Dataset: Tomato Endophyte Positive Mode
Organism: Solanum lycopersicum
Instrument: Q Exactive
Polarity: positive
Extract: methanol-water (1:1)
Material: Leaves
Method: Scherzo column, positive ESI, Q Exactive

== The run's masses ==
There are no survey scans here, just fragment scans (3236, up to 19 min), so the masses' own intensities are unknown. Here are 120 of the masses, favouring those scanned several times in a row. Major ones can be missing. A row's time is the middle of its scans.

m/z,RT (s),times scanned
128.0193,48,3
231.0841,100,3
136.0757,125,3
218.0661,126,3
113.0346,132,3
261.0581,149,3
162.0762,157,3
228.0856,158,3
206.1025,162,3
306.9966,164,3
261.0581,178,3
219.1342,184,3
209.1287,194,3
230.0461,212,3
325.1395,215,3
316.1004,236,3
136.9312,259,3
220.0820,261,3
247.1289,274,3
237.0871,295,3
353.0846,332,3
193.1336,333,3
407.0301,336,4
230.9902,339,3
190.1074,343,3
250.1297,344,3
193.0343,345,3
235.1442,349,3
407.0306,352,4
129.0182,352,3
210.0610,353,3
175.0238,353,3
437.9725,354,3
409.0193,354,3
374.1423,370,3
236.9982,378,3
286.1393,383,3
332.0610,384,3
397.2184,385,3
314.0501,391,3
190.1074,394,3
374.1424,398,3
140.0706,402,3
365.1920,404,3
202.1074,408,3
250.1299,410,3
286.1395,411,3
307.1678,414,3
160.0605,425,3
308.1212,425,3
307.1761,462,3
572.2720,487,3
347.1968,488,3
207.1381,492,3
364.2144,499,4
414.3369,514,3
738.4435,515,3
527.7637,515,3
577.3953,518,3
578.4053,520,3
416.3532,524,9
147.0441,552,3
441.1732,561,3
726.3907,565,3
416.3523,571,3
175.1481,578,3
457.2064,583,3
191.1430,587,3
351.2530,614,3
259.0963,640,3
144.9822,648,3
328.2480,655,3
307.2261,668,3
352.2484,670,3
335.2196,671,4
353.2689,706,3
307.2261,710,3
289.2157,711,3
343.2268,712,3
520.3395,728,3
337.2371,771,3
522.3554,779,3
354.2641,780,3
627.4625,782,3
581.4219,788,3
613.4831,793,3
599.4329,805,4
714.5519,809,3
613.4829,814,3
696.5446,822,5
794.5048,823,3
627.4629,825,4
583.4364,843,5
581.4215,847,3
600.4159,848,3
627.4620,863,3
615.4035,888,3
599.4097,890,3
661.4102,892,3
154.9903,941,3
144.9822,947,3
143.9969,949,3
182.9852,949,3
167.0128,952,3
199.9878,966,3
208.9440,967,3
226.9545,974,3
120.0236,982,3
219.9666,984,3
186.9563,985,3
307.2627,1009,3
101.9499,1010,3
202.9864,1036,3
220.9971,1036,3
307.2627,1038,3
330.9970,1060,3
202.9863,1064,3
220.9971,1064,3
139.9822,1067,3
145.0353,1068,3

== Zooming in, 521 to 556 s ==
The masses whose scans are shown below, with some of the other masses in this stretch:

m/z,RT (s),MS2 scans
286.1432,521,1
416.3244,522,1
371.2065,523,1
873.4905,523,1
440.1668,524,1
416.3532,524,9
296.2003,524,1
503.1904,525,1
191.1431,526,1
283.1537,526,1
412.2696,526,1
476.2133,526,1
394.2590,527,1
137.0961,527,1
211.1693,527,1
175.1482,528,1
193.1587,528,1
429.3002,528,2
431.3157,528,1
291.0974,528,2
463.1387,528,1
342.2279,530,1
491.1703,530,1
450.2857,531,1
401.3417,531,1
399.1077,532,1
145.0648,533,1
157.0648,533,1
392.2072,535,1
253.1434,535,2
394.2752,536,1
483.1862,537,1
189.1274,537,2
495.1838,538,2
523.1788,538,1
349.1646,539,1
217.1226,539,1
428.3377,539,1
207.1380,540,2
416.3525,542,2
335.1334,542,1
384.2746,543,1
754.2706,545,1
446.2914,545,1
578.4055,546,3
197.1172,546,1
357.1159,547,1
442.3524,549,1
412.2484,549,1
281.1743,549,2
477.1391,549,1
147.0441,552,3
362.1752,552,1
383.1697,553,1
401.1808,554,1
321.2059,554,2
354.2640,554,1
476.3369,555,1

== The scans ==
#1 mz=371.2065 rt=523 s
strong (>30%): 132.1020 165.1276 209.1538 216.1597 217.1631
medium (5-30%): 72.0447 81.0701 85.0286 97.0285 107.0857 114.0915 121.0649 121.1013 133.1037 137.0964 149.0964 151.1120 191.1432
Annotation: Best ion formula, uncertain: C19H31O7+.
Assigned peaks: 81.0701 = C6H9+; 85.0286 = C4H5O2+; 97.0285 = C5H5O2+; 107.0857 = C8H11+; 121.0649 = C8H9O+; 121.1013 = C9H13+; 137.0964 = C9H13O+; 149.0964 = C10H13O+; 151.1120 = C10H15O+; 165.1276 = C11H17O+; 191.1432 = C13H19O+ loss of C6H12O6; 209.1538 = C13H21O2+ loss of C6H10O5

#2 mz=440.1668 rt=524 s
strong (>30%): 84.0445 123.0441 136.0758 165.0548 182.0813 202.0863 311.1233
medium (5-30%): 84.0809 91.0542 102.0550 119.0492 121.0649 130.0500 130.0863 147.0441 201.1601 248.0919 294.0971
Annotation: Likely formula C19H25N3O9 ([M+H]+, ion C19H26N3O9+). Class: Carboxylic acids and derivatives.
Assigned peaks: 84.0445 = C4H6NO+; 84.0809 = C5H10N+; 91.0542 = C7H7+; 102.0550 = C4H8NO2+; 119.0492 = C8H7O+; 121.0649 = C8H9O+; 123.0441 = C7H7O2+; 130.0500 = C5H8NO3+; 130.0863 = C6H12NO2+; 136.0758 = C8H10NO+; 147.0441 = C9H7O2+; 165.0548 = C9H9O3+; 182.0813 = C9H12NO3+; 201.1601 = C10H21N2O2+; 202.0863 = C12H12NO2+; 248.0919 = C13H14NO4+ loss of C6H12N2O5; 294.0971 = C14H16NO6+ loss of C5H10N2O3; 311.1233 = C14H19N2O6+ loss of C5H7NO3
Ranked candidates for C19H25N3O9 [M+H]+: NC(CCC(=O)NC(CCC(=O)NC(Cc1ccc(O)cc1)C(=O)O)C(=O)O)C(=O)O (in silico) (0.15); NC(CCC(=O)NC(CCC(=O)O)C(=O)NC(Cc1ccc(O)cc1)C(=O)O)C(=O)O (in silico) (0.03); none of these (0.82)

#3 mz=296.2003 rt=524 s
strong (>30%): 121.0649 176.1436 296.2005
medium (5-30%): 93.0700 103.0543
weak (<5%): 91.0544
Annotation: Ion formula C20H26NO+; adduct and structure open.
Assigned peaks: 91.0544 = C7H7+; 93.0700 = C7H9+; 103.0543 = C8H7+ loss of C12H19NO; 121.0649 = C8H9O+ loss of C12H17N; 176.1436 = C12H18N+ loss of C8H8O; 296.2005 = C20H26NO+ (precursor)

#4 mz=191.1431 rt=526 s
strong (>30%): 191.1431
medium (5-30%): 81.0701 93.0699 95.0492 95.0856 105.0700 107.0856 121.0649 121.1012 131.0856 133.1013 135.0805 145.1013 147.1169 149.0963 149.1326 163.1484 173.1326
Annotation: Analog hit: Dihydrojasmonic Acid | CCCCCC1C(=O)CCC1CC(=O)O | [M+H-2H2O]+ | delta +14.0157 | +CH2. Ion formula C13H19O+. Suggests one more CH2 (methylated form or homolog). The link is tentative.
Assigned peaks: 81.0701 = C6H9+ loss of C7H10O; 93.0699 = C7H9+ loss of C6H10O; 95.0492 = C6H7O+ loss of C7H12; 95.0856 = C7H11+ loss of C6H8O; 105.0700 = C8H9+ loss of C5H10O; 107.0856 = C8H11+ loss of C5H8O; 121.0649 = C8H9O+ loss of C5H10; 121.1012 = C9H13+ loss of C4H6O; 131.0856 = C10H11+ loss of C3H8O; 133.1013 = C10H13+ loss of C3H6O; 135.0805 = C9H11O+ loss of C4H8; 145.1013 = C11H13+ loss of C2H6O; 147.1169 = C11H15+ loss of C2H4O; 149.0963 = C10H13O+ loss of C3H6; 149.1326 = C11H17+ loss of C2H2O; 163.1484 = C12H19+ loss of CO; 173.1326 = C13H17+ loss of H2O; 191.1431 = C13H19O+ (precursor)

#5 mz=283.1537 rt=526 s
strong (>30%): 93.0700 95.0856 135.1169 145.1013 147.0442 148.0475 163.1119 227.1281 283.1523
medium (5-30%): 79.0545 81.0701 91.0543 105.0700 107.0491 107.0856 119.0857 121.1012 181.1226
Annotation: Likely formula C15H22O5 ([M+H]+, ion C15H23O5+).
Assigned peaks: 79.0545 = C6H7+; 81.0701 = C6H9+; 91.0543 = C7H7+ loss of C8H16O5; 93.0700 = C7H9+ loss of C8H14O5; 95.0856 = C7H11+ loss of C8H12O5; 105.0700 = C8H9+ loss of C7H14O5; 107.0491 = C7H7O+ loss of C8H16O4; 107.0856 = C8H11+ loss of C7H12O5; 119.0857 = C9H11+ loss of C6H12O5; 121.1012 = C9H13+ loss of C6H10O5; 135.1169 = C10H15+ loss of C5H8O5; 145.1013 = C11H13+ loss of C4H10O5; 147.0442 = C9H7O2+; 163.1119 = C11H15O+ loss of C4H8O4; 181.1226 = C11H17O2+ loss of C4H6O3; 227.1281 = C12H19O4+ loss of C3H4O; 283.1523 = C15H23O5+ (precursor)

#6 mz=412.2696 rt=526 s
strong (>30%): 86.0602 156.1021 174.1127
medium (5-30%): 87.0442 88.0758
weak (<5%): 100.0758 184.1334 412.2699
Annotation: Best ion formula, uncertain: C22H38NO6+.
Assigned peaks: 86.0602 = C4H8NO+; 87.0442 = C4H7O2+; 88.0758 = C4H10NO+; 156.1021 = C8H14NO2+; 174.1127 = C8H16NO3+; 184.1334 = C10H18NO2+; 412.2699 = C22H38NO6+ (precursor)

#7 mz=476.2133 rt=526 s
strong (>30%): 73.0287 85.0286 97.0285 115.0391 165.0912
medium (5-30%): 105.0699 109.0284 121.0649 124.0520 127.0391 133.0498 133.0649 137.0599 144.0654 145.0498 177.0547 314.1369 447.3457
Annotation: Likely formula C21H30O11 ([M+NH4]+, ion C21H34NO11+). Class: Organooxygen compounds.
Assigned peaks: 73.0287 = C3H5O2+; 85.0286 = C4H5O2+; 97.0285 = C5H5O2+; 105.0699 = C8H9+; 109.0284 = C6H5O2+; 115.0391 = C5H7O3+; 121.0649 = C8H9O+; 124.0520 = C7H8O2+•; 127.0391 = C6H7O3+; 133.0498 = C5H9O4+; 133.0649 = C9H9O+; 137.0599 = C8H9O2+; 145.0498 = C6H9O4+; 165.0912 = C10H13O2+; 177.0547 = C10H9O3+
Ranked candidates for C21H30O11 [M+NH4]+: Gein, C=CCc1ccc(OC2OC(COC3OCC(O)C(O)C3O)C(O)C(O)C2O)c(OC)c1 (0.44); none of these (0.56)

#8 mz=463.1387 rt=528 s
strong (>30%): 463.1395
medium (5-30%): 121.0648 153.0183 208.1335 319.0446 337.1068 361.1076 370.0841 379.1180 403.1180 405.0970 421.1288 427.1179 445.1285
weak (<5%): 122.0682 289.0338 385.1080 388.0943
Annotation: Likely formula C26H22O8 ([M+H]+, ion C26H23O8+).
Assigned peaks: 121.0648 = C8H9O+; 153.0183 = C7H5O4+; 289.0338 = C14H9O7+ loss of C12H14O; 319.0446 = C15H11O8+ loss of C11H12; 337.1068 = C20H17O5+ loss of C6H6O3; 361.1076 = C22H17O5+ loss of C4H6O3; 370.0841 = C23H14O5+•; 379.1180 = C22H19O6+ loss of C4H4O2; 385.1080 = C24H17O5+ loss of C2H6O3; 388.0943 = C23H16O6+•; 403.1180 = C24H19O6+ loss of C2H4O2; 405.0970 = C23H17O7+ loss of C3H6O; 421.1288 = C24H21O7+ loss of C2H2O; 427.1179 = C26H19O6+ loss of 2 H2O; 445.1285 = C26H21O7+ loss of H2O; 463.1395 = C26H23O8+ (precursor)
Ranked candidates for C26H22O8 [M+H]+: CC(=O)c1c(C)c(-c2c(C)c(C(C)=O)c(O)c3c(O)cc(O)cc23)c2cc(O)cc(O)c2c1O (0.45); COc1cccc2c1C(=O)c1c(O)cc(C)c(-c3c(OC)cc(OC)c(C(C)=O)c3O)c1C2=O (0.03); none of these (0.52)

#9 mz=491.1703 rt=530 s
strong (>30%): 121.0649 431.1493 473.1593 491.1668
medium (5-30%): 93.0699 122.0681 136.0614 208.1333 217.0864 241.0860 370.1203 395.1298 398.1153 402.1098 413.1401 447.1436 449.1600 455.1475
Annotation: Precursor loses H2O to 473.1593, C2H2O to 449.1600, C2H4O2 to 431.1493. Fragments with one fitting formula: 121.0649 C8H9O+, 93.0699 C7H9+. No confident formula. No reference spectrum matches.

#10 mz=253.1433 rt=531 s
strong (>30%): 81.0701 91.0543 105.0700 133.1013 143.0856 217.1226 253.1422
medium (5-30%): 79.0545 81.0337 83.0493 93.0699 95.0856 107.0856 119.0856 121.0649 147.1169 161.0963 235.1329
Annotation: Ion formula C14H21O4+; adduct and structure open.
Assigned peaks: 79.0545 = C6H7+ loss of C8H14O4; 81.0337 = C5H5O+ loss of C9H16O3; 81.0701 = C6H9+ loss of C8H12O4; 83.0493 = C5H7O+ loss of C9H14O3; 91.0543 = C7H7+ loss of C7H14O4; 93.0699 = C7H9+ loss of C7H12O4; 95.0856 = C7H11+ loss of C7H10O4; 105.0700 = C8H9+ loss of C6H12O4; 107.0856 = C8H11+ loss of C6H10O4; 119.0856 = C9H11+ loss of C5H10O4; 121.0649 = C8H9O+ loss of C6H12O3; 133.1013 = C10H13+ loss of C4H8O4; 143.0856 = C11H11+; 147.1169 = C11H15+ loss of C3H6O4; 161.0963 = C11H13O+ loss of C3H8O3; 217.1226 = C14H17O2+ loss of 2 H2O; 235.1329 = C14H19O3+ loss of H2O; 253.1422 = C14H21O4+ (precursor)

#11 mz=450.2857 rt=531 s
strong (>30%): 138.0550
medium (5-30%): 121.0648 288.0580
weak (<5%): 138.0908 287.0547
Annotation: Best ion formula, uncertain: C25H40NO6+.
Assigned peaks: 121.0648 = C8H9O+; 138.0550 = C7H8NO2+

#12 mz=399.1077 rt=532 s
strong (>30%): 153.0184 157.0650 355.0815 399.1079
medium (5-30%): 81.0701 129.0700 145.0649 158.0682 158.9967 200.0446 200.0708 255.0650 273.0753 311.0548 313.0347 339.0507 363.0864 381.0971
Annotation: Ion formula C21H19O8+; adduct and structure open.
Assigned peaks: 81.0701 = C6H9+; 129.0700 = C10H9+; 145.0649 = C10H9O+; 153.0184 = C7H5O4+; 157.0650 = C11H9O+; 255.0650 = C15H11O4+ loss of C6H8O4; 273.0753 = C15H13O5+ loss of C6H6O3; 311.0548 = C17H11O6+ loss of C4H8O2; 313.0347 = C16H9O7+ loss of C5H10O; 339.0507 = C18H11O7+ loss of C3H8O; 355.0815 = C19H15O7+ loss of C2H4O; 363.0864 = C21H15O6+ loss of 2 H2O; 381.0971 = C21H17O7+ loss of H2O; 399.1079 = C21H19O8+ (precursor)

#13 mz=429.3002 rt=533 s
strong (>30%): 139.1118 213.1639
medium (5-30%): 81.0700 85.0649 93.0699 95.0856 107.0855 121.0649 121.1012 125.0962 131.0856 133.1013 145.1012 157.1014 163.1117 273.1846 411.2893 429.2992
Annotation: Ion formula C27H41O4+; adduct and structure open.
Assigned peaks: 81.0700 = C6H9+; 85.0649 = C5H9O+; 93.0699 = C7H9+; 95.0856 = C7H11+; 107.0855 = C8H11+; 121.0649 = C8H9O+; 121.1012 = C9H13+; 125.0962 = C8H13O+; 131.0856 = C10H11+; 133.1013 = C10H13+; 139.1118 = C9H15O+; 145.1012 = C11H13+; 157.1014 = C12H13+; 163.1117 = C11H15O+; 213.1639 = C16H21+; 273.1846 = C18H25O2+ loss of C9H16O2; 411.2893 = C27H39O3+ loss of H2O; 429.2992 = C27H41O4+ (precursor)

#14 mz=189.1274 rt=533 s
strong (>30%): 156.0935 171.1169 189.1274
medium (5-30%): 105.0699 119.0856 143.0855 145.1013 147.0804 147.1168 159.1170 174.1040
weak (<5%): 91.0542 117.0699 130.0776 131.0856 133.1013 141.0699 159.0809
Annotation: Ion formula C13H17O+; adduct and structure open.
Assigned peaks: 91.0542 = C7H7+ loss of C6H10O; 105.0699 = C8H9+ loss of C5H8O; 117.0699 = C9H9+ loss of C4H8O; 119.0856 = C9H11+ loss of C4H6O; 131.0856 = C10H11+ loss of C3H6O; 133.1013 = C10H13+ loss of C3H4O; 141.0699 = C11H9+; 143.0855 = C11H11+ loss of C2H6O; 145.1013 = C11H13+ loss of C2H4O; 147.0804 = C10H11O+ loss of C3H6; 147.1168 = C11H15+ loss of C2H2O; 156.0935 = C12H12+•; 159.0809 = C11H11O+ loss of C2H6; 159.1170 = C12H15+ loss of CH2O; 171.1169 = C13H15+ loss of H2O; 189.1274 = C13H17O+ (precursor)

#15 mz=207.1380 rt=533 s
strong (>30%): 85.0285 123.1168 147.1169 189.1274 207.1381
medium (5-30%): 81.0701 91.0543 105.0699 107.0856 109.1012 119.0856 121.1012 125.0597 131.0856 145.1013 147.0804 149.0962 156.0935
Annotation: Ion formula C13H19O2+; adduct and structure open.
Assigned peaks: 81.0701 = C6H9+ loss of C7H10O2; 85.0285 = C4H5O2+ loss of C9H14; 91.0543 = C7H7+ loss of C6H12O2; 105.0699 = C8H9+ loss of C5H10O2; 107.0856 = C8H11+ loss of C5H8O2; 109.1012 = C8H13+ loss of C5H6O2; 119.0856 = C9H11+ loss of C4H8O2; 121.1012 = C9H13+ loss of C4H6O2; 123.1168 = C9H15+ loss of C4H4O2; 125.0597 = C7H9O2+ loss of C6H10; 131.0856 = C10H11+ loss of C3H8O2; 145.1013 = C11H13+ loss of C2H6O2; 147.0804 = C10H11O+ loss of C3H8O; 147.1169 = C11H15+ loss of C2H4O2; 149.0962 = C10H13O+ loss of C3H6O; 156.0935 = C12H12+•; 189.1274 = C13H17O+ loss of H2O; 207.1381 = C13H19O2+ (precursor)

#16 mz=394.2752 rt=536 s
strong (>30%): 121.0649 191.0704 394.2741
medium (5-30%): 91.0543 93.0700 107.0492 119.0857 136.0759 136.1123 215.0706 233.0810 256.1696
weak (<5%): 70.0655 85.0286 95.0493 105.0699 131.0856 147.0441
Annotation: Fragments with one fitting formula: 136.1123 C9H14N+, 136.0759 C8H10NO+, 121.0649 C8H9O+, 119.0857 C9H11+, 107.0492 C7H7O+, 93.0700 C7H9+, 91.0543 C7H7+. No confident formula. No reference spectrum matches.

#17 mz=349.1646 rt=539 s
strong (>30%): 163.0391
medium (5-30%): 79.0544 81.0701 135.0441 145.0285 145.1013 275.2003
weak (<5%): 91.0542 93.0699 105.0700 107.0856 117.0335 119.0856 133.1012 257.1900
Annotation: Likely formula C19H24O6 ([M+H]+, ion C19H25O6+).
Assigned peaks: 79.0544 = C6H7+; 81.0701 = C6H9+; 93.0699 = C7H9+; 105.0700 = C8H9+; 107.0856 = C8H11+; 135.0441 = C8H7O2+; 145.0285 = C9H5O2+; 145.1013 = C11H13+; 163.0391 = C9H7O3+ loss of C10H18O3

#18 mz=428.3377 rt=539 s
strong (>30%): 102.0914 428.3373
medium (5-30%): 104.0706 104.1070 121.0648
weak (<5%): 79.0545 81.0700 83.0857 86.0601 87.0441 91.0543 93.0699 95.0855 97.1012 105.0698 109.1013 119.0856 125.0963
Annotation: Best ion formula, uncertain: C24H46NO5+.
Assigned peaks: 79.0545 = C6H7+; 81.0700 = C6H9+; 83.0857 = C6H11+; 86.0601 = C4H8NO+; 87.0441 = C4H7O2+; 91.0543 = C7H7+; 93.0699 = C7H9+; 95.0855 = C7H11+; 97.1012 = C7H13+; 102.0914 = C5H12NO+; 104.0706 = C4H10NO2+; 104.1070 = C5H14NO+; 105.0698 = C8H9+; 109.1013 = C8H13+; 119.0856 = C9H11+; 121.0648 = C8H9O+; 125.0963 = C8H13O+; 428.3373 = C24H46NO5+ (precursor)

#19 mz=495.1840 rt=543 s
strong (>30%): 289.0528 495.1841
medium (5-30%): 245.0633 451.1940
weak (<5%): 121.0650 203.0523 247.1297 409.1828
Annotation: Likely formula C22H32O11 ([M+Na]+, ion C22H32NaO11+).
Assigned peaks: 121.0650 = C8H9O+; 245.0633 = C8H14NaO7+; 289.0528 = C9H14NaO9+; 451.1940 = C21H32NaO9+ loss of CO2; 495.1841 = C22H32NaO11+ (precursor)

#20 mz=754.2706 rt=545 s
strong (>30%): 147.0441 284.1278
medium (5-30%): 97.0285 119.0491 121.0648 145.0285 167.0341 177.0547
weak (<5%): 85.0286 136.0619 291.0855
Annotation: Fragments with one fitting formula: 121.0648 C8H9O+, 97.0285 C5H5O2+. Ranked ion formulas (unconfirmed): C38H44NO15+ 0.49. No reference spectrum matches.

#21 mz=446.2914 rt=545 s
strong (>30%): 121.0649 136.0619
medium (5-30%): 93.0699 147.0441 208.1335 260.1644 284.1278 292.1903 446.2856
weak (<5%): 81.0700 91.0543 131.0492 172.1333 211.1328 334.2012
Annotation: Fragments with one fitting formula: 136.0619 C5H6N5+, 121.0649 C8H9O+, 93.0699 C7H9+. Possible markers: 136.0619 (protonated adenine). No confident formula. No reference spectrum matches.

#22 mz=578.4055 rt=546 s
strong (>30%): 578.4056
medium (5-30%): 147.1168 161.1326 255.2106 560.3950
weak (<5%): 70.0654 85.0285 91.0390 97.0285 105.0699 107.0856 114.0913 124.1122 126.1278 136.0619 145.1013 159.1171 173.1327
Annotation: Ion formula C33H56NO7+; adduct and structure open. Class: Steroids and steroid derivatives.
Assigned peaks: 70.0654 = C4H8N+; 85.0285 = C4H5O2+; 91.0390 = C3H7O3+; 97.0285 = C5H5O2+; 105.0699 = C8H9+; 107.0856 = C8H11+; 114.0913 = C6H12NO+; 124.1122 = C8H14N+; 126.1278 = C8H16N+; 145.1013 = C11H13+; 147.1168 = C11H15+; 159.1171 = C12H15+; 161.1326 = C12H17+; 173.1327 = C13H17+; 255.2106 = C19H27+; 560.3950 = C33H54NO6+ loss of H2O; 578.4056 = C33H56NO7+ (precursor)

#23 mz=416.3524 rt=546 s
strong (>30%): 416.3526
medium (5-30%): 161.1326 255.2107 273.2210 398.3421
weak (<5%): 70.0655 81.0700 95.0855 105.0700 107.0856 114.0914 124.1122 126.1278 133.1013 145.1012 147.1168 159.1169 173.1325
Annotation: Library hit: Tomatidine; C27H45NO2; [M+H]+; CC1CCC2(NC1)OC1CC3C4CCC5CC(O)CCC5(C)C4CCC3(C)C1C2C. Class: Lipids and lipid-like molecules / Steroids and steroid derivatives.
Assigned peaks: 70.0655 = C4H8N+; 81.0700 = C6H9+; 95.0855 = C7H11+; 105.0700 = C8H9+; 107.0856 = C8H11+; 114.0914 = C6H12NO+; 124.1122 = C8H14N+; 126.1278 = C8H16N+; 133.1013 = C10H13+; 145.1012 = C11H13+; 147.1168 = C11H15+; 159.1169 = C12H15+; 161.1326 = C12H17+; 173.1325 = C13H17+; 255.2107 = C19H27+ loss of C8H19NO2; 273.2210 = C19H29O+ loss of C8H17NO; 398.3421 = C27H44NO+ loss of H2O; 416.3526 = C27H46NO2+ (precursor)

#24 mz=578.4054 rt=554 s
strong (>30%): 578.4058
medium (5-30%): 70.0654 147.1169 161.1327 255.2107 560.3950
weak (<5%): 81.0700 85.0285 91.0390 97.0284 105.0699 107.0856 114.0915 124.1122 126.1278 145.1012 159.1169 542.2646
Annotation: Ion formula C33H56NO7+; adduct and structure open. Class: Steroids and steroid derivatives.
Assigned peaks: 70.0654 = C4H8N+; 81.0700 = C6H9+; 85.0285 = C4H5O2+; 91.0390 = C3H7O3+; 97.0284 = C5H5O2+; 105.0699 = C8H9+; 107.0856 = C8H11+; 114.0915 = C6H12NO+; 124.1122 = C8H14N+; 126.1278 = C8H16N+; 145.1012 = C11H13+; 147.1169 = C11H15+; 159.1169 = C12H15+; 161.1327 = C12H17+; 255.2107 = C19H27+; 560.3950 = C33H54NO6+ loss of H2O; 578.4058 = C33H56NO7+ (precursor)

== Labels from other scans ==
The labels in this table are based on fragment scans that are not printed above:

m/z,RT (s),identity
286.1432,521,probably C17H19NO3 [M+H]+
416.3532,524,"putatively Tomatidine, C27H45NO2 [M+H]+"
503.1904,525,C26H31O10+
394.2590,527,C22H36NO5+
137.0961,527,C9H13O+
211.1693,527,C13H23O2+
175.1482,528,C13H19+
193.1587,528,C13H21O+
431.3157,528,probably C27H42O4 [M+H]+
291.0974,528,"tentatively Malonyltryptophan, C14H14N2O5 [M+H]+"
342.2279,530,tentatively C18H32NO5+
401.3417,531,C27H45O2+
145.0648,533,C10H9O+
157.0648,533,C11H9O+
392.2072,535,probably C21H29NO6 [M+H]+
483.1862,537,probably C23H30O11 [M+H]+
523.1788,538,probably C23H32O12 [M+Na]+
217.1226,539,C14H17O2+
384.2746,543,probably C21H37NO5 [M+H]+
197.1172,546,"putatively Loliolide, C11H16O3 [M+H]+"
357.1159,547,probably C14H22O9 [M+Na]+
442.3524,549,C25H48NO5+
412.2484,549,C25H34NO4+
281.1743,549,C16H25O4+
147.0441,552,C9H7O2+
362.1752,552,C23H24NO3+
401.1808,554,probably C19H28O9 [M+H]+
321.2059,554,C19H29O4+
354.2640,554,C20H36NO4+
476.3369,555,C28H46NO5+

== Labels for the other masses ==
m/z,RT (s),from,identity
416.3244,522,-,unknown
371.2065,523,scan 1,tentatively C19H31O7+
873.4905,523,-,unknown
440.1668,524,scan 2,probably C19H25N3O9 [M+H]+
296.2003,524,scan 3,C20H26NO+
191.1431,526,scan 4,C13H19O+
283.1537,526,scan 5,probably C15H22O5 [M+H]+
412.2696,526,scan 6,tentatively C22H38NO6+
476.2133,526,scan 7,probably C21H30O11 [M+NH4]+
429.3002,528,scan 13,C27H41O4+
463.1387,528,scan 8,probably C26H22O8 [M+H]+
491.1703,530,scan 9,unknown
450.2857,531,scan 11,tentatively C25H40NO6+
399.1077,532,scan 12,C21H19O8+
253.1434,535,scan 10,C14H21O4+
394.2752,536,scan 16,unknown
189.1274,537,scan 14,C13H17O+
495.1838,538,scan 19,probably C22H32O11 [M+Na]+
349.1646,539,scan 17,probably C19H24O6 [M+H]+
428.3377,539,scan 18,tentatively C24H46NO5+
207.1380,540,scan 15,C13H19O2+
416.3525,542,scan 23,"putatively Tomatidine, C27H45NO2 [M+H]+"
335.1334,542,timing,probably [M+H]+ of the molecule that gives 357.1159 (C14H22O9)
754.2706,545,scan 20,unknown
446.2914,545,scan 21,unknown
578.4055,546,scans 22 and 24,C33H56NO7+
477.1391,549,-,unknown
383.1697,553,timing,probably [M+H-H2O]+ of the molecule that gives 401.1808 (C19H28O9)

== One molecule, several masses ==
- At 547 s, 2 masses probably come from one molecule, C14H22O9: 357.1159 [M+Na]+ and 335.1334 [M+H]+.
- At 554 s, 2 masses probably come from one molecule, C19H28O9: 401.1808 [M+H]+ and 383.1697 [M+H-H2O]+.